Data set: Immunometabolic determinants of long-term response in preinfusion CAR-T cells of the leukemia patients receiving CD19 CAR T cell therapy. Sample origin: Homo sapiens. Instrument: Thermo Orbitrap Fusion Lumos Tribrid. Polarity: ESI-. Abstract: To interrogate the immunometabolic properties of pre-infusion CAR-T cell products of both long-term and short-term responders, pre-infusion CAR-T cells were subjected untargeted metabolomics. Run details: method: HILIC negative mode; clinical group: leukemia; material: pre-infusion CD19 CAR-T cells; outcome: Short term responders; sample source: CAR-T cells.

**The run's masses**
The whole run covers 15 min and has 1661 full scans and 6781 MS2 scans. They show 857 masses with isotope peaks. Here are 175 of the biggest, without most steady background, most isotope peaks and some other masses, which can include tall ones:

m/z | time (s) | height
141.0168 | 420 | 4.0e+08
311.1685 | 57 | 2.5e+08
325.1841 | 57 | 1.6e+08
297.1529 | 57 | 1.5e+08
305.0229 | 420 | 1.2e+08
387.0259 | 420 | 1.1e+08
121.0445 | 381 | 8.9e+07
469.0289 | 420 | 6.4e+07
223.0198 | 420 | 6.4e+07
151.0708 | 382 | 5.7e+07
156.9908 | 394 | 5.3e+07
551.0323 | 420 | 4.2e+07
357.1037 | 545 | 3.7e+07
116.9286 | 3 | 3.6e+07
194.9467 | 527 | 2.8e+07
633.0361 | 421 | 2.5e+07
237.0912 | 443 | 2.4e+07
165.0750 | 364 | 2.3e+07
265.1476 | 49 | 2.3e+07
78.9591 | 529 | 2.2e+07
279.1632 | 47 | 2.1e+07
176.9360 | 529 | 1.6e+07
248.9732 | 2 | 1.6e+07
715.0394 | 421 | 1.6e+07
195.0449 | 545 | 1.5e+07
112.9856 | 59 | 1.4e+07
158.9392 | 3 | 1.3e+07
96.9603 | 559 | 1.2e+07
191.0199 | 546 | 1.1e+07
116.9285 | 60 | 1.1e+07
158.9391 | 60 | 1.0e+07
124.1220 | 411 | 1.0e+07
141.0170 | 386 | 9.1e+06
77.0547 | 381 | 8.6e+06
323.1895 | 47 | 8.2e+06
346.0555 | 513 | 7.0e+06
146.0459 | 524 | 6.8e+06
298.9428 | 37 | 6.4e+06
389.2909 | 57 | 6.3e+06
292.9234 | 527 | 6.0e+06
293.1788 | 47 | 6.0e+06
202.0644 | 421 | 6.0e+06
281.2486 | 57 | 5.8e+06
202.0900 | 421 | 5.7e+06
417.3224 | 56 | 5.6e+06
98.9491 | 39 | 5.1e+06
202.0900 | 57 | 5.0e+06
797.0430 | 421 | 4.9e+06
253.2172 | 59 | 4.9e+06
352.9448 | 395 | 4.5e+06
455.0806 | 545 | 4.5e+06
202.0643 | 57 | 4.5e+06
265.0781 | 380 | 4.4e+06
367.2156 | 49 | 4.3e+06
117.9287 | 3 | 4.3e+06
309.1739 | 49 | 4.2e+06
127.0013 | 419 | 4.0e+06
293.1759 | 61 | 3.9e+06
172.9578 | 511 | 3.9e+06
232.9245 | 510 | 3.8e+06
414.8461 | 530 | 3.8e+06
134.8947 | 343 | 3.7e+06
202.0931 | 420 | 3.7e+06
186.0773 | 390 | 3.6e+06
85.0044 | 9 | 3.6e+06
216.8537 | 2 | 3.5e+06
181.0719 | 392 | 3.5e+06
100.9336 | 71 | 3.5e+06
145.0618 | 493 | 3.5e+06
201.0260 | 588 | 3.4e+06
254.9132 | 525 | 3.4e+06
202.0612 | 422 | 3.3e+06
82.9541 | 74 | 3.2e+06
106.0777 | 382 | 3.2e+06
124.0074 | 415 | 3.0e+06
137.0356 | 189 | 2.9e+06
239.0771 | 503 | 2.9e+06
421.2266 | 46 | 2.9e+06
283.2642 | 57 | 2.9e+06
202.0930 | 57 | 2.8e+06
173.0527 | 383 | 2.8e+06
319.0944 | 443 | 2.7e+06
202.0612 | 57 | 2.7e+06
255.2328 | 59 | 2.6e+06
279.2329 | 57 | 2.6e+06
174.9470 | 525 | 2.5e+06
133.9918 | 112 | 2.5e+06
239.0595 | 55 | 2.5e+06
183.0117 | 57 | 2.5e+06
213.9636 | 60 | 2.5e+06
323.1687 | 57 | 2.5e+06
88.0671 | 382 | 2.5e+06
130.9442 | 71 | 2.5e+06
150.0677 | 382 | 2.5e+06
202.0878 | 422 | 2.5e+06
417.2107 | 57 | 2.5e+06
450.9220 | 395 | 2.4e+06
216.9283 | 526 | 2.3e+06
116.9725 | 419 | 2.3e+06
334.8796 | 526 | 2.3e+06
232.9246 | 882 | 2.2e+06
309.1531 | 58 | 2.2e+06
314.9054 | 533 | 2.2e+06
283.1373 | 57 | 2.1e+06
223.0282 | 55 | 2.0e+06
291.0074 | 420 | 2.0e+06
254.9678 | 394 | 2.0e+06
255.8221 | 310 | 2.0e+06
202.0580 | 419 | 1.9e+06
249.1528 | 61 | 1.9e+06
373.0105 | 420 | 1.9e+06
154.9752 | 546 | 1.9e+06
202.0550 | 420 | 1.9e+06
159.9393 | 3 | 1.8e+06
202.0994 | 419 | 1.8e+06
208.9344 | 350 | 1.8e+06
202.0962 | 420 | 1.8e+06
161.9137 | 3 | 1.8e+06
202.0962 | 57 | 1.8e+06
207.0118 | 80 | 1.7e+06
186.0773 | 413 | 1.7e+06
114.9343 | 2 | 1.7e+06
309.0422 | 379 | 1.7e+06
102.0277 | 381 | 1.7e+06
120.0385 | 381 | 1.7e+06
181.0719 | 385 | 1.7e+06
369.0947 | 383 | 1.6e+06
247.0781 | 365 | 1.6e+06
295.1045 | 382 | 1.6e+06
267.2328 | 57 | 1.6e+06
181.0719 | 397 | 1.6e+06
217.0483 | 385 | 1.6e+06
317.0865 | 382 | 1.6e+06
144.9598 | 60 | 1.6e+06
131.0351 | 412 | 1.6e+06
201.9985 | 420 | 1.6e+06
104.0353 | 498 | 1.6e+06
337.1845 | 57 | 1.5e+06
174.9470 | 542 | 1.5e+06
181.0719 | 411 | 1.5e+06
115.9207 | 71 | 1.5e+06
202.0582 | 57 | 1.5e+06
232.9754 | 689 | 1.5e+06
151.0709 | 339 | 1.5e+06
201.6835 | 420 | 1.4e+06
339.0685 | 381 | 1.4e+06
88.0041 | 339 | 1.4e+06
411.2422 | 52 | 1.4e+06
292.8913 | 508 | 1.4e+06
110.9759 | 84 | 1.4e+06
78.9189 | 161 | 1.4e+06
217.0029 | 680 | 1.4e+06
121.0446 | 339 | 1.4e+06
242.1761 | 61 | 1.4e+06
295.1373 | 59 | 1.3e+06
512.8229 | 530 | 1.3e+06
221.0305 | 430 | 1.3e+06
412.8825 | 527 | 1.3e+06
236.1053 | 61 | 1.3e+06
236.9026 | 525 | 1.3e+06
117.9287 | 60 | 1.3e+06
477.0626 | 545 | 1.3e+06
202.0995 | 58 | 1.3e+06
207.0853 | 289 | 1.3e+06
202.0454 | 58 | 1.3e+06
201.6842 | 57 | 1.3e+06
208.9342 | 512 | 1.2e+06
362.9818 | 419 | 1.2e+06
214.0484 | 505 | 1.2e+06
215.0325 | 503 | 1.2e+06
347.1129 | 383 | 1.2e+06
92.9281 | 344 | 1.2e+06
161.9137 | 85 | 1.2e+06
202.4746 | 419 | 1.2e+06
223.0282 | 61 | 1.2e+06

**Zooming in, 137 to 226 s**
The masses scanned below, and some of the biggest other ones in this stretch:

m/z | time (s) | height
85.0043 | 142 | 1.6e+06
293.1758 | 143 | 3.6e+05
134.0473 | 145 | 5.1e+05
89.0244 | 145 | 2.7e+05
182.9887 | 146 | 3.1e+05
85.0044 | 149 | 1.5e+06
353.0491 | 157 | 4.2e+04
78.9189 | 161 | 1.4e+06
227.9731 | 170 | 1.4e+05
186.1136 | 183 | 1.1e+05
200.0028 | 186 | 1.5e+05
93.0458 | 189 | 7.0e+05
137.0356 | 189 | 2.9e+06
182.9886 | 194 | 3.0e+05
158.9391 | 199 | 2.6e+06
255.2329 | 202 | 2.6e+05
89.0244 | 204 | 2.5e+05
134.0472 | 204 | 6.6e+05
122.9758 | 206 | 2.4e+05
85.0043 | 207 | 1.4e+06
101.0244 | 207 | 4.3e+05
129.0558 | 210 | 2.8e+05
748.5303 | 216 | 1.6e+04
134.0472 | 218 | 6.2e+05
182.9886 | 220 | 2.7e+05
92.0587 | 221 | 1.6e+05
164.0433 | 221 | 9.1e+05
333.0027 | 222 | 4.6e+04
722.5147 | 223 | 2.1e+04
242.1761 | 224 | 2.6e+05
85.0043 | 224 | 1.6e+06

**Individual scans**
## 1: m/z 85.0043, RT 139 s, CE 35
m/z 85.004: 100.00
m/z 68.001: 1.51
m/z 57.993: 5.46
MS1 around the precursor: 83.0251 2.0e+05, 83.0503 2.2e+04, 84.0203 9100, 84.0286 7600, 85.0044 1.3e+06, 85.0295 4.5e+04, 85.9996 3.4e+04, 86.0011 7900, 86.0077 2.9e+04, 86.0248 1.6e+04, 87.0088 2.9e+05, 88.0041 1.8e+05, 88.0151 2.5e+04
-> Likely formula C2H2N2O2 ([M-H]-, ion C2HN2O2-). (p = 0.99).
Possible structures for C2H2N2O2 [M-H]- (probability):
- 1-cyano-N-hydroxyformamide, N#CC(=O)NO (50%)
- Furoxan, [O-][n+]1ccno1 (7%)
- none of these (43%)
Fragment ions:
- 57.993: CNO2- (HCN lost)
- 68.001: C2N2O-•
- 85.004: C2HN2O2- (precursor)

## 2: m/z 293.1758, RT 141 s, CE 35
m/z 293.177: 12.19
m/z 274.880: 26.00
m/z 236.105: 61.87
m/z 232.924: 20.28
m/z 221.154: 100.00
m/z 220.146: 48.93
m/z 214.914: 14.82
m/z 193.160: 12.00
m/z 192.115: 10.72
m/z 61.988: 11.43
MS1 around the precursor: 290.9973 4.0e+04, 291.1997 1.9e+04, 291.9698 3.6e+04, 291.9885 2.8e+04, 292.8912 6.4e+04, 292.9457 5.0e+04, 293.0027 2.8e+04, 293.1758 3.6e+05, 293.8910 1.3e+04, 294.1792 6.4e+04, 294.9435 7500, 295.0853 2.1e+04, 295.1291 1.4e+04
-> The ion is C17H25O4-. (p = 1.00). Class: Prenol lipids.
Fragment ions:
- 192.115: C12H16O2-•
- 193.160: C13H21O-
- 220.146: C14H20O2-•
- 221.154: C14H21O2- (C3H4O2 lost)
- 236.105: C13H16O4-•
- 293.177: C17H25O4- (precursor)

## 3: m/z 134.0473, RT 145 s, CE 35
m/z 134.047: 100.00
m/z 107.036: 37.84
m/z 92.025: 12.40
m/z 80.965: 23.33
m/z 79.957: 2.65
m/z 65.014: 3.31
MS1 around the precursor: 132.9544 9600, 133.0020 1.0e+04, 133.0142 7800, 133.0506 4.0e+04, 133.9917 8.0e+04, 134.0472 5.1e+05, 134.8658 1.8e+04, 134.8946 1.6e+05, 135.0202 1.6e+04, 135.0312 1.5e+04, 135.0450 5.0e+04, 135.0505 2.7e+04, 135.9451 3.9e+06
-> Best structure, with high confidence: Adenine, Nc1nc[nH]c2ncnc1-2 (C5H5N5, [M-H]-). (p = 0.91).
Possible structures for C5H5N5 [M-H]- (probability):
- Adenine, Nc1nc[nH]c2ncnc1-2 (91%)
- none of these (9%)
Fragment ions:
- 65.014: C3HN2- (C2H3N3 lost)
- 92.025: C4H2N3- (CH2N2 lost)
- 107.036: C4H3N4- (HCN lost)
- 134.047: C5H4N5- (precursor)

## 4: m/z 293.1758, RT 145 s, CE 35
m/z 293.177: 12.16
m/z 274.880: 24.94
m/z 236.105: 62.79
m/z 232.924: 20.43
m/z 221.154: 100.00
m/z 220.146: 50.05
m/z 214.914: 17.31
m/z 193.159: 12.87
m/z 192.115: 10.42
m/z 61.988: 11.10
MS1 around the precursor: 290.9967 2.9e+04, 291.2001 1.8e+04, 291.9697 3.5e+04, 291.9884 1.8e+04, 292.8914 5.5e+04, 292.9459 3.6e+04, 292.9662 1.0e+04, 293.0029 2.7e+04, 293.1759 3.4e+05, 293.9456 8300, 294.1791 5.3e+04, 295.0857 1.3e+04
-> The ion is C17H25O4-. (p = 1.00).
Fragment ions:
- 192.115: C12H16O2-•
- 193.159: C13H21O-
- 220.146: C14H20O2-•
- 221.154: C14H21O2- (C3H4O2 lost)
- 236.105: C13H16O4-•
- 293.177: C17H25O4- (precursor)

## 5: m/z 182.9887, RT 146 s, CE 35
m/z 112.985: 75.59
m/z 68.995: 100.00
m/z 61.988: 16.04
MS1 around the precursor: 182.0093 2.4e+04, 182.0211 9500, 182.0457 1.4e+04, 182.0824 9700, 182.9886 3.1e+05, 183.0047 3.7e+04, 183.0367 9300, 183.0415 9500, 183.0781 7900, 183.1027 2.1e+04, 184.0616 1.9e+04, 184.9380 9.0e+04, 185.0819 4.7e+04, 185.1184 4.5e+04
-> The ion is C3HF6O2-. (p = 0.99). Class: Organooxygen compounds.
Fragment ions:
- 68.995: CF3-
- 112.985: C2F3O2- (CHF3 lost)

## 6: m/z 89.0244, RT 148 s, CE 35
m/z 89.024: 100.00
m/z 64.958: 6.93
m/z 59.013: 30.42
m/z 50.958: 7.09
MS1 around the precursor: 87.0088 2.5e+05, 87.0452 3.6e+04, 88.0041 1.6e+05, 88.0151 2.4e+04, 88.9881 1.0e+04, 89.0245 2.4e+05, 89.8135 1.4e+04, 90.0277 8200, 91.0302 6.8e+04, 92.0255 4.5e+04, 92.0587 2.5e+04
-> Likely formula C3H6O3 ([M-H]-, ion C3H5O3-). (p = 0.93).
Possible structures for C3H6O3 [M-H]- (probability):
- 3-hydroxypropionic acid, O=C(O)CCO (37%)
- 3-(hydroxymethyl)oxiran-2-ol, OCC1OC1O (10%)
- Methoxyacetic acid, COCC(=O)O (10%)
- none of these (43%)
Fragment ions:
- 59.013: C2H3O2- (CH2O lost)
- 89.024: C3H5O3- (precursor)

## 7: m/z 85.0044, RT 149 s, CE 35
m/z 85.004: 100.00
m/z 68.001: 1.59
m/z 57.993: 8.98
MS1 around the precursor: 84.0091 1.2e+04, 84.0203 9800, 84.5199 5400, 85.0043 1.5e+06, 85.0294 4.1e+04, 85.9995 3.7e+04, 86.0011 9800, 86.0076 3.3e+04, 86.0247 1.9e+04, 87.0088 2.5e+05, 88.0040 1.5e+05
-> Likely formula C2H2N2O2 ([M-H]-, ion C2HN2O2-). (p = 0.99).
Possible structures for C2H2N2O2 [M-H]- (probability):
- 1-cyano-N-hydroxyformamide, N#CC(=O)NO (50%)
- Furoxan, [O-][n+]1ccno1 (7%)
- none of these (43%)
Fragment ions:
- 57.993: CNO2- (HCN lost)
- 68.001: C2N2O-•
- 85.004: C2HN2O2- (precursor)

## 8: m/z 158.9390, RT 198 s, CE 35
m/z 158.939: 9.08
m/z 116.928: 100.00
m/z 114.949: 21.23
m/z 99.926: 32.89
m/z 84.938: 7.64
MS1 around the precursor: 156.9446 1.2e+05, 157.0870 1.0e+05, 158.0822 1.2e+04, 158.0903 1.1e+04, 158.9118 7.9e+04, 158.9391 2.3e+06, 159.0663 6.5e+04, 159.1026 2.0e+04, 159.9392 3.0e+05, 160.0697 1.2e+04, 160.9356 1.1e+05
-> Likely inorganic or metal-containing ion. (p = 0.80)

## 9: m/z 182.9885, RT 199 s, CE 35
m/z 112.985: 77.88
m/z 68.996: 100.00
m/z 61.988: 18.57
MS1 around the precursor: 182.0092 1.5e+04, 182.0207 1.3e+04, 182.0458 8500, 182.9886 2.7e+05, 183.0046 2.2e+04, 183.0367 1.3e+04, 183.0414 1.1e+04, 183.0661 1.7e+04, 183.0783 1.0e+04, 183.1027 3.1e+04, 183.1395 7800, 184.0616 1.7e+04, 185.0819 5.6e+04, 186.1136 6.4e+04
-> The ion is C3HF6O2-. (p = 0.99). Class: Organooxygen compounds.
Fragment ions:
- 68.996: CF3-
- 112.985: C2F3O2- (CHF3 lost)

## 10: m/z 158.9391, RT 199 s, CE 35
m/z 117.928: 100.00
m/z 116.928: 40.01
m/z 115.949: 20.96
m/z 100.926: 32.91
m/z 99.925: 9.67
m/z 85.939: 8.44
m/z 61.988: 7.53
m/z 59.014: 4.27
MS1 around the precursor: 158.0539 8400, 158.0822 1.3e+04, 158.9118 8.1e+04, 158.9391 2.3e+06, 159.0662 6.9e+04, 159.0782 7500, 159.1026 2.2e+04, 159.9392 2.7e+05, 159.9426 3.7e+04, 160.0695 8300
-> Likely inorganic or metal-containing ion. (p = 0.80)

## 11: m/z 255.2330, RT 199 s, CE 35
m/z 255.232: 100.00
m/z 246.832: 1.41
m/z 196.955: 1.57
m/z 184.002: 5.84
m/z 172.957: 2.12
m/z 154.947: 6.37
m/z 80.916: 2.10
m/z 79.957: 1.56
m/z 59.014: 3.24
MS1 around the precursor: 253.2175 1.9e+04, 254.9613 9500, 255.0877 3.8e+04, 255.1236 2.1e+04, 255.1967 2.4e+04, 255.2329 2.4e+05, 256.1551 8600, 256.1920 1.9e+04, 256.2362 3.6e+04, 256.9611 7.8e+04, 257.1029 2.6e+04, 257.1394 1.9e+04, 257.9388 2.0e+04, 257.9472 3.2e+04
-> Likely formula C16H32O2 ([M-H]-, ion C16H31O2-).

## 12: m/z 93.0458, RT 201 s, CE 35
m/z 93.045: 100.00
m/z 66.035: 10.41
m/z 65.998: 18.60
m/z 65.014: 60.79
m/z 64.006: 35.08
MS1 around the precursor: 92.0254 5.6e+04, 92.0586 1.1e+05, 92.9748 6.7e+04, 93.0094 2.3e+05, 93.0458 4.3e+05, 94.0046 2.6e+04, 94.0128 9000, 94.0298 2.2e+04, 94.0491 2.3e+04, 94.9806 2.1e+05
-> Likely formula C5H6N2 ([M-H]-, ion C5H5N2-). (p = 0.98).
Possible structures for C5H6N2 [M-H]- (probability):
- 2-ethylpropanedinitrile, CCC(C#N)C#N (46%)
- 1,1-diisocyanopropane, [C-]#[N+]C(CC)[N+]#[C-] (6%)
- 4-aminopyridine, N=c1cc[nH]cc1 (3%)
- none of these (45%)
Fragment ions:
- 64.006: C3N2-•
- 65.014: C3HN2- (C2H4 lost)
- 66.035: C4H4N- (HCN lost)
- 93.045: C5H5N2- (precursor)

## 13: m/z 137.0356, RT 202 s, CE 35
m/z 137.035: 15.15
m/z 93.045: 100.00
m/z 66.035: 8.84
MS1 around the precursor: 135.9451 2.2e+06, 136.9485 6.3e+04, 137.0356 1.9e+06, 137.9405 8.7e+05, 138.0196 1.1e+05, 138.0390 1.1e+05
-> Likely formula C6H6N2O2 ([M-H]-, ion C6H5N2O2-). (p = 1.00).
Possible structures for C6H6N2O2 [M-H]- (probability):
- Urocanic acid, O=C(O)C=Cc1cnc[nH]1 (11%)
- 2-aminonicotinic acid, Nc1ncccc1C(=O)O (8%)
- none of these (81%)
Fragment ions:
- 66.035: C4H4N- (C2HNO2 lost)
- 93.045: C5H5N2- (CO2 lost)
- 137.035: C6H5N2O2- (precursor)

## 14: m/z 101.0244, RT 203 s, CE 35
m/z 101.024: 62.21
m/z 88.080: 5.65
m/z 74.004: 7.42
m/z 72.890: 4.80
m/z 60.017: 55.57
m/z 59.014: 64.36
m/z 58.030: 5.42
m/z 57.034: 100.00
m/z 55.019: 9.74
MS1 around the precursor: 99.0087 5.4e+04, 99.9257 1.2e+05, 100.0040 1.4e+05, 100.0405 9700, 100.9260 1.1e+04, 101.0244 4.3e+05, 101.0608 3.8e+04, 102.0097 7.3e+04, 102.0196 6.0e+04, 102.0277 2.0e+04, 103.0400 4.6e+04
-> The ion is C4H5O3-. (p = 1.00).
Fragment ions:
- 55.019: C3H3O- (CH2O2 lost)
- 57.034: C3H5O- (CO2 lost)
- 59.014: C2H3O2- (C2H2O lost)
- 101.024: C4H5O3- (precursor)

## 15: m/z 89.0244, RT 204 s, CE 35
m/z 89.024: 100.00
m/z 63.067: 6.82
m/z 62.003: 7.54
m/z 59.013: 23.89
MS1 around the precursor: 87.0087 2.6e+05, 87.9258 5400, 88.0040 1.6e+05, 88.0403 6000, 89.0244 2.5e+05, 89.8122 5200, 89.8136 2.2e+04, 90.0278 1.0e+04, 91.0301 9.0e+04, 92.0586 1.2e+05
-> Likely formula C3H6O3 ([M-H]-, ion C3H5O3-). (p = 0.94).
Possible structures for C3H6O3 [M-H]- (probability):
- 3-hydroxypropionic acid, O=C(O)CCO (37%)
- 3-(hydroxymethyl)oxiran-2-ol, OCC1OC1O (11%)
- Methoxyacetic acid, COCC(=O)O (10%)
- none of these (42%)
Fragment ions:
- 59.013: C2H3O2- (CH2O lost)
- 89.024: C3H5O3- (precursor)

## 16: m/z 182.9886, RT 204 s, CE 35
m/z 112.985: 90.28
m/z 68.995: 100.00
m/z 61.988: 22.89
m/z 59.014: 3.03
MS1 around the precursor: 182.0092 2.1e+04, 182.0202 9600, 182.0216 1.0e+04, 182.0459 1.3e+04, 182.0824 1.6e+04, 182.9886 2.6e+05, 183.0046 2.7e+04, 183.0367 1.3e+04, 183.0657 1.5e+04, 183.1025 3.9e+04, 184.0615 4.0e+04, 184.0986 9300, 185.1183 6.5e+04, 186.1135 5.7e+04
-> The ion is C3HF6O2-. (p = 0.99).
Fragment ions:
- 68.995: CF3-
- 112.985: C2F3O2- (CHF3 lost)

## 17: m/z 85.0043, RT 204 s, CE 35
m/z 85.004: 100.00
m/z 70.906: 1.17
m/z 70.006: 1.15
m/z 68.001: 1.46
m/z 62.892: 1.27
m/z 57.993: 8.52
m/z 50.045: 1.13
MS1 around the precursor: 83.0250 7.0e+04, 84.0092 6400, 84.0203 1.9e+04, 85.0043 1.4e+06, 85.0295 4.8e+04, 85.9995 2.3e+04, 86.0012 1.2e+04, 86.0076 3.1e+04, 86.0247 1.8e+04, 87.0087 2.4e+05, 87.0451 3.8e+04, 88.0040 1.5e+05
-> Likely formula C2H2N2O2 ([M-H]-, ion C2HN2O2-). (p = 0.92).
Possible structures for C2H2N2O2 [M-H]- (probability):
- 1-cyano-N-hydroxyformamide, N#CC(=O)NO (20%)
- Furoxan, [O-][n+]1ccno1 (3%)
- none of these (77%)
Fragment ions:
- 57.993: CNO2- (HCN lost)
- 68.001: C2N2O-•
- 85.004: C2HN2O2- (precursor)

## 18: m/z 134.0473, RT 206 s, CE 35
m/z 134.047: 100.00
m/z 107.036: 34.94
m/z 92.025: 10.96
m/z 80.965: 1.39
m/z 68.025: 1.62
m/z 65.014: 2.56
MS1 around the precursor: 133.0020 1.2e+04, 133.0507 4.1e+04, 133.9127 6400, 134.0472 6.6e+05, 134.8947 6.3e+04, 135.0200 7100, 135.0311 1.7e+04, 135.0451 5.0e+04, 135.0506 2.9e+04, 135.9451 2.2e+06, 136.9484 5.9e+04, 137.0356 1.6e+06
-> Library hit: Adenine; C5H5N5; [M-H]-; Nc1ncnc2[nH]cnc12.
Fragment ions:
- 65.014: C3HN2- (C2H3N3 lost)
- 92.025: C4H2N3- (CH2N2 lost)
- 107.036: C4H3N4- (HCN lost)
- 134.047: C5H4N5- (precursor)

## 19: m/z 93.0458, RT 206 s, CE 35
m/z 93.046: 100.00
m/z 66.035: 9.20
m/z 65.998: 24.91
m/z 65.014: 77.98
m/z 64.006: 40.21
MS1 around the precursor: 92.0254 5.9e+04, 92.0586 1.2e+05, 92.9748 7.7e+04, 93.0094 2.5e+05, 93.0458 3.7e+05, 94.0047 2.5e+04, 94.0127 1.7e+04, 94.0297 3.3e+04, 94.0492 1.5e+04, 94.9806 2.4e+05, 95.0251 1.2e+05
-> Appears at about the same time as scan 13, which has this ion among its fragments, so it may be a piece broken off in the ion source. Without that clue: Likely formula C5H6N2 ([M-H]-, ion C5H5N2-). (p = 0.98).
Possible structures for C5H6N2 [M-H]- (probability):
- 2-ethylpropanedinitrile, CCC(C#N)C#N (46%)
- 1,1-diisocyanopropane, [C-]#[N+]C(CC)[N+]#[C-] (6%)
- 4-aminopyridine, N=c1cc[nH]cc1 (3%)
- none of these (45%)
Fragment ions:
- 64.006: C3N2-•
- 65.014: C3HN2- (C2H4 lost)
- 66.035: C4H4N- (HCN lost)
- 93.046: C5H5N2- (precursor)

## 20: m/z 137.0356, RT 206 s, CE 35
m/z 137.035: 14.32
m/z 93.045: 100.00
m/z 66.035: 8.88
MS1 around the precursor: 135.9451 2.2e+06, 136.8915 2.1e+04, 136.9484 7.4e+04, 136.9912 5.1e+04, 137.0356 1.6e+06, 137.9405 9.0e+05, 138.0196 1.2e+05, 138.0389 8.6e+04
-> Likely formula C6H6N2O2 ([M-H]-, ion C6H5N2O2-). (p = 1.00).
Possible structures for C6H6N2O2 [M-H]- (probability):
- Urocanic acid, O=C(O)C=Cc1cnc[nH]1 (11%)
- 2-aminonicotinic acid, Nc1ncccc1C(=O)O (8%)
- none of these (81%)
Fragment ions:
- 66.035: C4H4N- (C2HNO2 lost)
- 93.045: C5H5N2- (CO2 lost)
- 137.035: C6H5N2O2- (precursor)

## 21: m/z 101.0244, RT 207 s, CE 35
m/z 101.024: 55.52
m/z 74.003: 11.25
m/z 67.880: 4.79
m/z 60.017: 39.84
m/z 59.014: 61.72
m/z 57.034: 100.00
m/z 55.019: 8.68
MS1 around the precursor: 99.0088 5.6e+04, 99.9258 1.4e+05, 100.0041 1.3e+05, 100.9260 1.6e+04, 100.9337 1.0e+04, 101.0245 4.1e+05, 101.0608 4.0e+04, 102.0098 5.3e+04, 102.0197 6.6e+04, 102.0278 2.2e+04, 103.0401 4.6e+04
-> The ion is C4H5O3-. (p = 1.00).
Fragment ions:
- 55.019: C3H3O- (CH2O2 lost)
- 57.034: C3H5O- (CO2 lost)
- 59.014: C2H3O2- (C2H2O lost)
- 101.024: C4H5O3- (precursor)

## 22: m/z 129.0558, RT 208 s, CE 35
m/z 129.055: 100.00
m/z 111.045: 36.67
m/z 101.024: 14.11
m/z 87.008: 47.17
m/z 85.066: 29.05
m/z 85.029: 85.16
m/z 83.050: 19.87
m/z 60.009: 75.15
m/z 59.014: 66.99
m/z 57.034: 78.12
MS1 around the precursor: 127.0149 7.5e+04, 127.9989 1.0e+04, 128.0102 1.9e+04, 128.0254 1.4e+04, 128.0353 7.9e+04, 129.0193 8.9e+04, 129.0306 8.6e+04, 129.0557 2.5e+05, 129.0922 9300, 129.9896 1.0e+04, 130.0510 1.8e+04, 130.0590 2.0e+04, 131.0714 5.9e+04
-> The ion is C6H9O3-. (p = 1.00).
Fragment ions:
- 57.034: C3H5O- (C3H4O2 lost)
- 59.014: C2H3O2- (C4H6O lost)
- 83.050: C5H7O- (CH2O2 lost)
- 85.029: C4H5O2- (C2H4O lost)
- 85.066: C5H9O- (CO2 lost)
- 87.008: C3H3O3- (C3H6 lost)
- 101.024: C4H5O3- (C2H4 lost)
- 111.045: C6H7O2- (H2O lost)
- 129.055: C6H9O3- (precursor)

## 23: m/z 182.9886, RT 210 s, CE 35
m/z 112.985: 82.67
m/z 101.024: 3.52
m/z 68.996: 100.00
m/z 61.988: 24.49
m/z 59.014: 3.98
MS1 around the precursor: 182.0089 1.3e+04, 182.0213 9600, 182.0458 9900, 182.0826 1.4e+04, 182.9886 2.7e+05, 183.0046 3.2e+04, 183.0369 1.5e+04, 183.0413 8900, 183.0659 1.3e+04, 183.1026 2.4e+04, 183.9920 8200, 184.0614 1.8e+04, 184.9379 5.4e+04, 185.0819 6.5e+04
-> The ion is C3HF6O2-. (p = 0.99).
Fragment ions:
- 68.996: CF3-
- 112.985: C2F3O2- (CHF3 lost)

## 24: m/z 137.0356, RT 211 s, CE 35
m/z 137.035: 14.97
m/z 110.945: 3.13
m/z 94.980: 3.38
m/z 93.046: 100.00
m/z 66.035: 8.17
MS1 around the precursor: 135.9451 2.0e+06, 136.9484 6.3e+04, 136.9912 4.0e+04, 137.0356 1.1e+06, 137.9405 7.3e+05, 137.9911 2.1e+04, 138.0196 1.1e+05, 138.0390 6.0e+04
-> Likely formula C6H6N2O2 ([M-H]-, ion C6H5N2O2-). (p = 1.00).
Possible structures for C6H6N2O2 [M-H]- (probability):
- Urocanic acid, O=C(O)C=Cc1cnc[nH]1 (11%)
- 2-aminonicotinic acid, Nc1ncccc1C(=O)O (8%)
- none of these (81%)
Fragment ions:
- 66.035: C4H4N- (C2HNO2 lost)
- 93.046: C5H5N2- (CO2 lost)
- 137.035: C6H5N2O2- (precursor)

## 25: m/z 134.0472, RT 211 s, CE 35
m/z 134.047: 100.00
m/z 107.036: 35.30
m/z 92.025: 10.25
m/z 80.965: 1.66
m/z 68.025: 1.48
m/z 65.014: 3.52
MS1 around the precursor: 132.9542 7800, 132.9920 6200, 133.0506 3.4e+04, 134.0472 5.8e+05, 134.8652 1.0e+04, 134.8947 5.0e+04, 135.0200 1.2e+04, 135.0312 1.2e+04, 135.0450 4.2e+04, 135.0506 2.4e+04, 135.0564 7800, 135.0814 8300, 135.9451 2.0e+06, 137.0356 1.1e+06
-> Adenine, C5H5N5, [M-H]-, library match (level 2). SMILES Nc1ncnc2[nH]cnc12.
Fragment ions:
- 65.014: C3HN2- (C2H3N3 lost)
- 92.025: C4H2N3- (CH2N2 lost)
- 107.036: C4H3N4- (HCN lost)
- 134.047: C5H4N5- (precursor)

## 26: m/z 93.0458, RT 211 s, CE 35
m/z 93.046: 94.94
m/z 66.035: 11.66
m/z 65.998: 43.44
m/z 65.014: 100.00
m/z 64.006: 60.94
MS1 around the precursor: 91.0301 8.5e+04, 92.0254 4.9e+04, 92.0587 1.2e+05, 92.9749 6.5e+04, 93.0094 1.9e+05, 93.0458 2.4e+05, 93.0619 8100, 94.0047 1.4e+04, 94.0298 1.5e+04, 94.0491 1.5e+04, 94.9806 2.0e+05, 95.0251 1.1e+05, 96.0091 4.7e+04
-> Comes out with scan 13, whose fragments include this mass, so it may be a piece broken off in the ion source. Without that clue: Likely formula C5H6N2 ([M-H]-, ion C5H5N2-). (p = 0.98).
Possible structures for C5H6N2 [M-H]- (probability):
- 2-ethylpropanedinitrile, CCC(C#N)C#N (46%)
- 1,1-diisocyanopropane, [C-]#[N+]C(CC)[N+]#[C-] (6%)
- 4-aminopyridine, N=c1cc[nH]cc1 (3%)
- none of these (45%)
Fragment ions:
- 64.006: C3N2-•
- 65.014: C3HN2- (C2H4 lost)
- 66.035: C4H4N- (HCN lost)
- 93.046: C5H5N2- (precursor)

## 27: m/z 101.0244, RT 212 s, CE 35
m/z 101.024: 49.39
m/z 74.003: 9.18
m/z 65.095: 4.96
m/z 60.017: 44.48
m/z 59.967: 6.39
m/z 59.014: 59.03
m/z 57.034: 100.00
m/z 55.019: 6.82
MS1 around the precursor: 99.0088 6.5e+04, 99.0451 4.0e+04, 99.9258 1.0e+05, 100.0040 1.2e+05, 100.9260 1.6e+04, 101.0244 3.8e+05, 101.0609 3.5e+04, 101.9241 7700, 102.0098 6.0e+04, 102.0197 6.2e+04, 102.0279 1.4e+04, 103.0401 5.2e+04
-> The ion is C4H5O3-. (p = 1.00).
Fragment ions:
- 55.019: C3H3O- (CH2O2 lost)
- 57.034: C3H5O- (CO2 lost)
- 59.014: C2H3O2- (C2H2O lost)
- 101.024: C4H5O3- (precursor)

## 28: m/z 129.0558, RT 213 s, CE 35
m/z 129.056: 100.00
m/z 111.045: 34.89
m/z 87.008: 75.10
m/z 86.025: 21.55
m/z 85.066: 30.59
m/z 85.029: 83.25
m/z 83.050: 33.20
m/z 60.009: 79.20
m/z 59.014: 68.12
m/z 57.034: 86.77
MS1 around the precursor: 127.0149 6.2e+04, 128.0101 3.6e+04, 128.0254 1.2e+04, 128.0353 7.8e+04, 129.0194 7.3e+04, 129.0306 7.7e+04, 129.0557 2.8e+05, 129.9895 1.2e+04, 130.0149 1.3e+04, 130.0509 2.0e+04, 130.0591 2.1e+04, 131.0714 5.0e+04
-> The ion is C6H9O3-. (p = 1.00).
Fragment ions:
- 57.034: C3H5O- (C3H4O2 lost)
- 59.014: C2H3O2- (C4H6O lost)
- 83.050: C5H7O- (CH2O2 lost)
- 85.029: C4H5O2- (C2H4O lost)
- 85.066: C5H9O- (CO2 lost)
- 87.008: C3H3O3- (C3H6 lost)
- 111.045: C6H7O2- (H2O lost)
- 129.056: C6H9O3- (precursor)

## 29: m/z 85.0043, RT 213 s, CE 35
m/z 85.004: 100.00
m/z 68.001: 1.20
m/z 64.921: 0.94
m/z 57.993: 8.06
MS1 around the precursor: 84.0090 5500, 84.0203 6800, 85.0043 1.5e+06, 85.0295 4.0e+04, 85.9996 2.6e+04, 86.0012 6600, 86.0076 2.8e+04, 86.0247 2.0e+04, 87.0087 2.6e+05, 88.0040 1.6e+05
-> Likely formula C2H2N2O2 ([M-H]-, ion C2HN2O2-). (p = 0.99).
Possible structures for C2H2N2O2 [M-H]- (probability):
- 1-cyano-N-hydroxyformamide, N#CC(=O)NO (30%)
- Furoxan, [O-][n+]1ccno1 (10%)
- none of these (60%)
Fragment ions:
- 57.993: CNO2- (HCN lost)
- 68.001: C2N2O-•
- 85.004: C2HN2O2- (precursor)

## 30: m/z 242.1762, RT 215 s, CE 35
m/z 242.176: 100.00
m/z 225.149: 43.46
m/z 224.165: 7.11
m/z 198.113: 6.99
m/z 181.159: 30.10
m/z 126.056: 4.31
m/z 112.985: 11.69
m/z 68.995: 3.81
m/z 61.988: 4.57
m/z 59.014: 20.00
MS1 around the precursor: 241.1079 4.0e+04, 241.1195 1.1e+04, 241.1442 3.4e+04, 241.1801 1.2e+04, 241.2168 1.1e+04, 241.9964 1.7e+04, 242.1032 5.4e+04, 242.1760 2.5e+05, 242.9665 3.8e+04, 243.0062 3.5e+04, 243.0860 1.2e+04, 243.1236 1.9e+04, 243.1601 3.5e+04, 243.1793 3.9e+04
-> The ion is C13H24NO3-. (p = 0.97).
Fragment ions:
- 59.014: C2H3O2-
- 126.056: C6H8NO2-
- 181.159: C12H21O- (CH3NO2 lost)
- 198.113: C10H16NO3- (C3H8 lost)
- 224.165: C13H22NO2- (H2O lost)
- 225.149: C13H21O3- (NH3 lost)
- 242.176: C13H24NO3- (precursor)

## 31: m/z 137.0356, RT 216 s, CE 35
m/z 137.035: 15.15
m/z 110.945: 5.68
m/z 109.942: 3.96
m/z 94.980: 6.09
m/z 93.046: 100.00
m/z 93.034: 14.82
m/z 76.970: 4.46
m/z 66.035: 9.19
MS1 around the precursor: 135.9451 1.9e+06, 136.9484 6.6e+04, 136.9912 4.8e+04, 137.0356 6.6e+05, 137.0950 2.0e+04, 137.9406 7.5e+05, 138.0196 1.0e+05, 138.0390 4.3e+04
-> The ion is C6H5N2O2-. (p = 1.00).
Fragment ions:
- 66.035: C4H4N- (C2HNO2 lost)
- 93.046: C5H5N2- (CO2 lost)
- 137.035: C6H5N2O2- (precursor)

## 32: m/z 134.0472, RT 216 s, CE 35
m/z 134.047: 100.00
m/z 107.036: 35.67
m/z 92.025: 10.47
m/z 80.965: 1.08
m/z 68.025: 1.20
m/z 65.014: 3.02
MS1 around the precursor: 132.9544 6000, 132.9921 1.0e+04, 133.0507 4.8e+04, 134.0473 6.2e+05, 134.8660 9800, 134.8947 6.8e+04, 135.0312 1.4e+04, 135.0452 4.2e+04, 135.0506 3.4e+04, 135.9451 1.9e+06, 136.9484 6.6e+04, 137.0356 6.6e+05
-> Best structure, with high confidence: Adenine, Nc1nc[nH]c2ncnc1-2 (C5H5N5, [M-H]-). (p = 0.95).
Possible structures for C5H5N5 [M-H]- (probability):
- Adenine, Nc1nc[nH]c2ncnc1-2 (95%)
- none of these (5%)
Fragment ions:
- 65.014: C3HN2- (C2H3N3 lost)
- 92.025: C4H2N3- (CH2N2 lost)
- 107.036: C4H3N4- (HCN lost)
- 134.047: C5H4N5- (precursor)

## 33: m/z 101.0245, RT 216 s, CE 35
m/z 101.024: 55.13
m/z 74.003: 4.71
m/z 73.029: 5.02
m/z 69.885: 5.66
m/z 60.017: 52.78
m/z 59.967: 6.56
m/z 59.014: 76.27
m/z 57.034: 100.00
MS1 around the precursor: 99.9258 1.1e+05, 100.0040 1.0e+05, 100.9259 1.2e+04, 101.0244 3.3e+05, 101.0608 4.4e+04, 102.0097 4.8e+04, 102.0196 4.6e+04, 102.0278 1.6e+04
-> The ion is C4H5O3-. (p = 1.00).
Fragment ions:
- 57.034: C3H5O- (CO2 lost)
- 59.014: C2H3O2- (C2H2O lost)
- 73.029: C3H5O2- (CO lost)
- 101.024: C4H5O3- (precursor)

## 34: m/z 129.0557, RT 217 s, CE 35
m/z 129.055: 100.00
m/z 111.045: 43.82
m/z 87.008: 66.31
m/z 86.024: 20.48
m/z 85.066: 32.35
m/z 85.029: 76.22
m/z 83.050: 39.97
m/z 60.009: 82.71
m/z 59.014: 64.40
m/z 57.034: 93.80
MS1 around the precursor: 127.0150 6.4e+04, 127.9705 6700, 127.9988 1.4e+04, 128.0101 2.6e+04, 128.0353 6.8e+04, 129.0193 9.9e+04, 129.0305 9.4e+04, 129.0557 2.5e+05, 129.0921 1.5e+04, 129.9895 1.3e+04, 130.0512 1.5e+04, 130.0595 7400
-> The ion is C6H9O3-. (p = 1.00).
Fragment ions:
- 57.034: C3H5O- (C3H4O2 lost)
- 59.014: C2H3O2- (C4H6O lost)
- 83.050: C5H7O- (CH2O2 lost)
- 85.029: C4H5O2- (C2H4O lost)
- 85.066: C5H9O- (CO2 lost)
- 87.008: C3H3O3- (C3H6 lost)
- 111.045: C6H7O2- (H2O lost)
- 129.055: C6H9O3- (precursor)

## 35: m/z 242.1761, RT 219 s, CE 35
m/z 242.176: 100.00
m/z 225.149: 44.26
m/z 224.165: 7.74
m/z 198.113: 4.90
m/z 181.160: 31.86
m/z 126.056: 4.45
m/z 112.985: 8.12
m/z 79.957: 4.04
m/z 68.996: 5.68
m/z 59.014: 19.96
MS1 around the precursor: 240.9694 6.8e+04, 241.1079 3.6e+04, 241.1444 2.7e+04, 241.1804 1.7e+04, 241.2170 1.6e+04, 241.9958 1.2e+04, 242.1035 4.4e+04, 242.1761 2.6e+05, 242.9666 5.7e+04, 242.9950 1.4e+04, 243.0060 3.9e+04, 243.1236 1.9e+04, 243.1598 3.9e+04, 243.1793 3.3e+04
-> Likely formula C13H25NO3 ([M-H]-, ion C13H24NO3-). (p = 0.74).
Possible structures for C13H25NO3 [M-H]- (probability):
- 13-amino-13-oxotridecanoic acid, NC(=O)CCCCCCCCCCCC(=O)O (in silico) (7%)
- 2-amino-4-oxotridecanoic acid, CCCCCCCCCC(=O)CC(N)C(=O)O (4%)
- none of these (89%)
Fragment ions:
- 59.014: C2H3O2-
- 126.056: C6H8NO2-
- 181.160: C12H21O- (CH3NO2 lost)
- 198.113: C10H16NO3- (C3H8 lost)
- 224.165: C13H22NO2- (H2O lost)
- 225.149: C13H21O3- (NH3 lost)
- 242.176: C13H24NO3- (precursor)

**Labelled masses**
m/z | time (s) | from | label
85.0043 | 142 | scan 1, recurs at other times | probably C2H2N2O2 [M-H]- (perhaps background, or a peak's tail)
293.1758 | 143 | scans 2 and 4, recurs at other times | C17H25O4- (perhaps background, or a peak's tail)
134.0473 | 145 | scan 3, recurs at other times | Adenine, C5H5N5 [M-H]- (perhaps background, or a peak's tail)
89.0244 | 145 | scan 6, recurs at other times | probably C3H6O3 [M-H]- (perhaps background, or a peak's tail)
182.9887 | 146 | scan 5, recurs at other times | C3HF6O2- (perhaps background, or a peak's tail)
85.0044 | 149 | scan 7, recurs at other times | probably C2H2N2O2 [M-H]- (perhaps background, or a peak's tail)
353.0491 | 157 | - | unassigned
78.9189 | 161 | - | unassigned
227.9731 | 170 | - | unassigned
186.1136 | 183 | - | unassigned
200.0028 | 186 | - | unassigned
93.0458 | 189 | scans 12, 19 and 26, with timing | C5H5N2-, probably an in-source fragment of the molecule that gives 137.0356 (C6H6N2O2)
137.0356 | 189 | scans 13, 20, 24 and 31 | probably C6H6N2O2 [M-H]-
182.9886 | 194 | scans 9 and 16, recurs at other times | C3HF6O2- (perhaps background, or a peak's tail)
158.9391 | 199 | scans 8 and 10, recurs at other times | probably an inorganic or metal-containing ion (perhaps background, or a peak's tail)
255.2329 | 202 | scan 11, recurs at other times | probably C16H32O2 [M-H]- (perhaps background, or a peak's tail)
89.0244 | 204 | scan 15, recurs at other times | probably C3H6O3 [M-H]- (perhaps background, or a peak's tail)
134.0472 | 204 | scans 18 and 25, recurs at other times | putatively Adenine, C5H5N5 [M-H]- (perhaps background, or a peak's tail)
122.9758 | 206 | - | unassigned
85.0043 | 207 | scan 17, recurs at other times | probably C2H2N2O2 [M-H]- (perhaps background, or a peak's tail)
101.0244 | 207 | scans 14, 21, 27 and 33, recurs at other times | C4H5O3- (perhaps background, or a peak's tail)
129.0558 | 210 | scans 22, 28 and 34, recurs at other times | C6H9O3- (perhaps background, or a peak's tail)
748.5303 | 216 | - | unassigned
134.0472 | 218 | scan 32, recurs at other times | Adenine, C5H5N5 [M-H]- (perhaps background, or a peak's tail)
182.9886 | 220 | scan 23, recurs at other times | C3HF6O2- (perhaps background, or a peak's tail)
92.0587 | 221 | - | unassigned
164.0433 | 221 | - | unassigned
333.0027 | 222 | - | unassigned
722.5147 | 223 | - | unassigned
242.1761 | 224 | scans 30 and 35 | probably C13H25NO3 [M-H]-
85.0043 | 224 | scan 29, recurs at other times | probably C2H2N2O2 [M-H]- (perhaps background, or a peak's tail)

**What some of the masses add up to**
- At 189 s, 2 masses probably come from one molecule, C6H6N2O2: 137.0356 [M-H]- and 93.0458 fragment.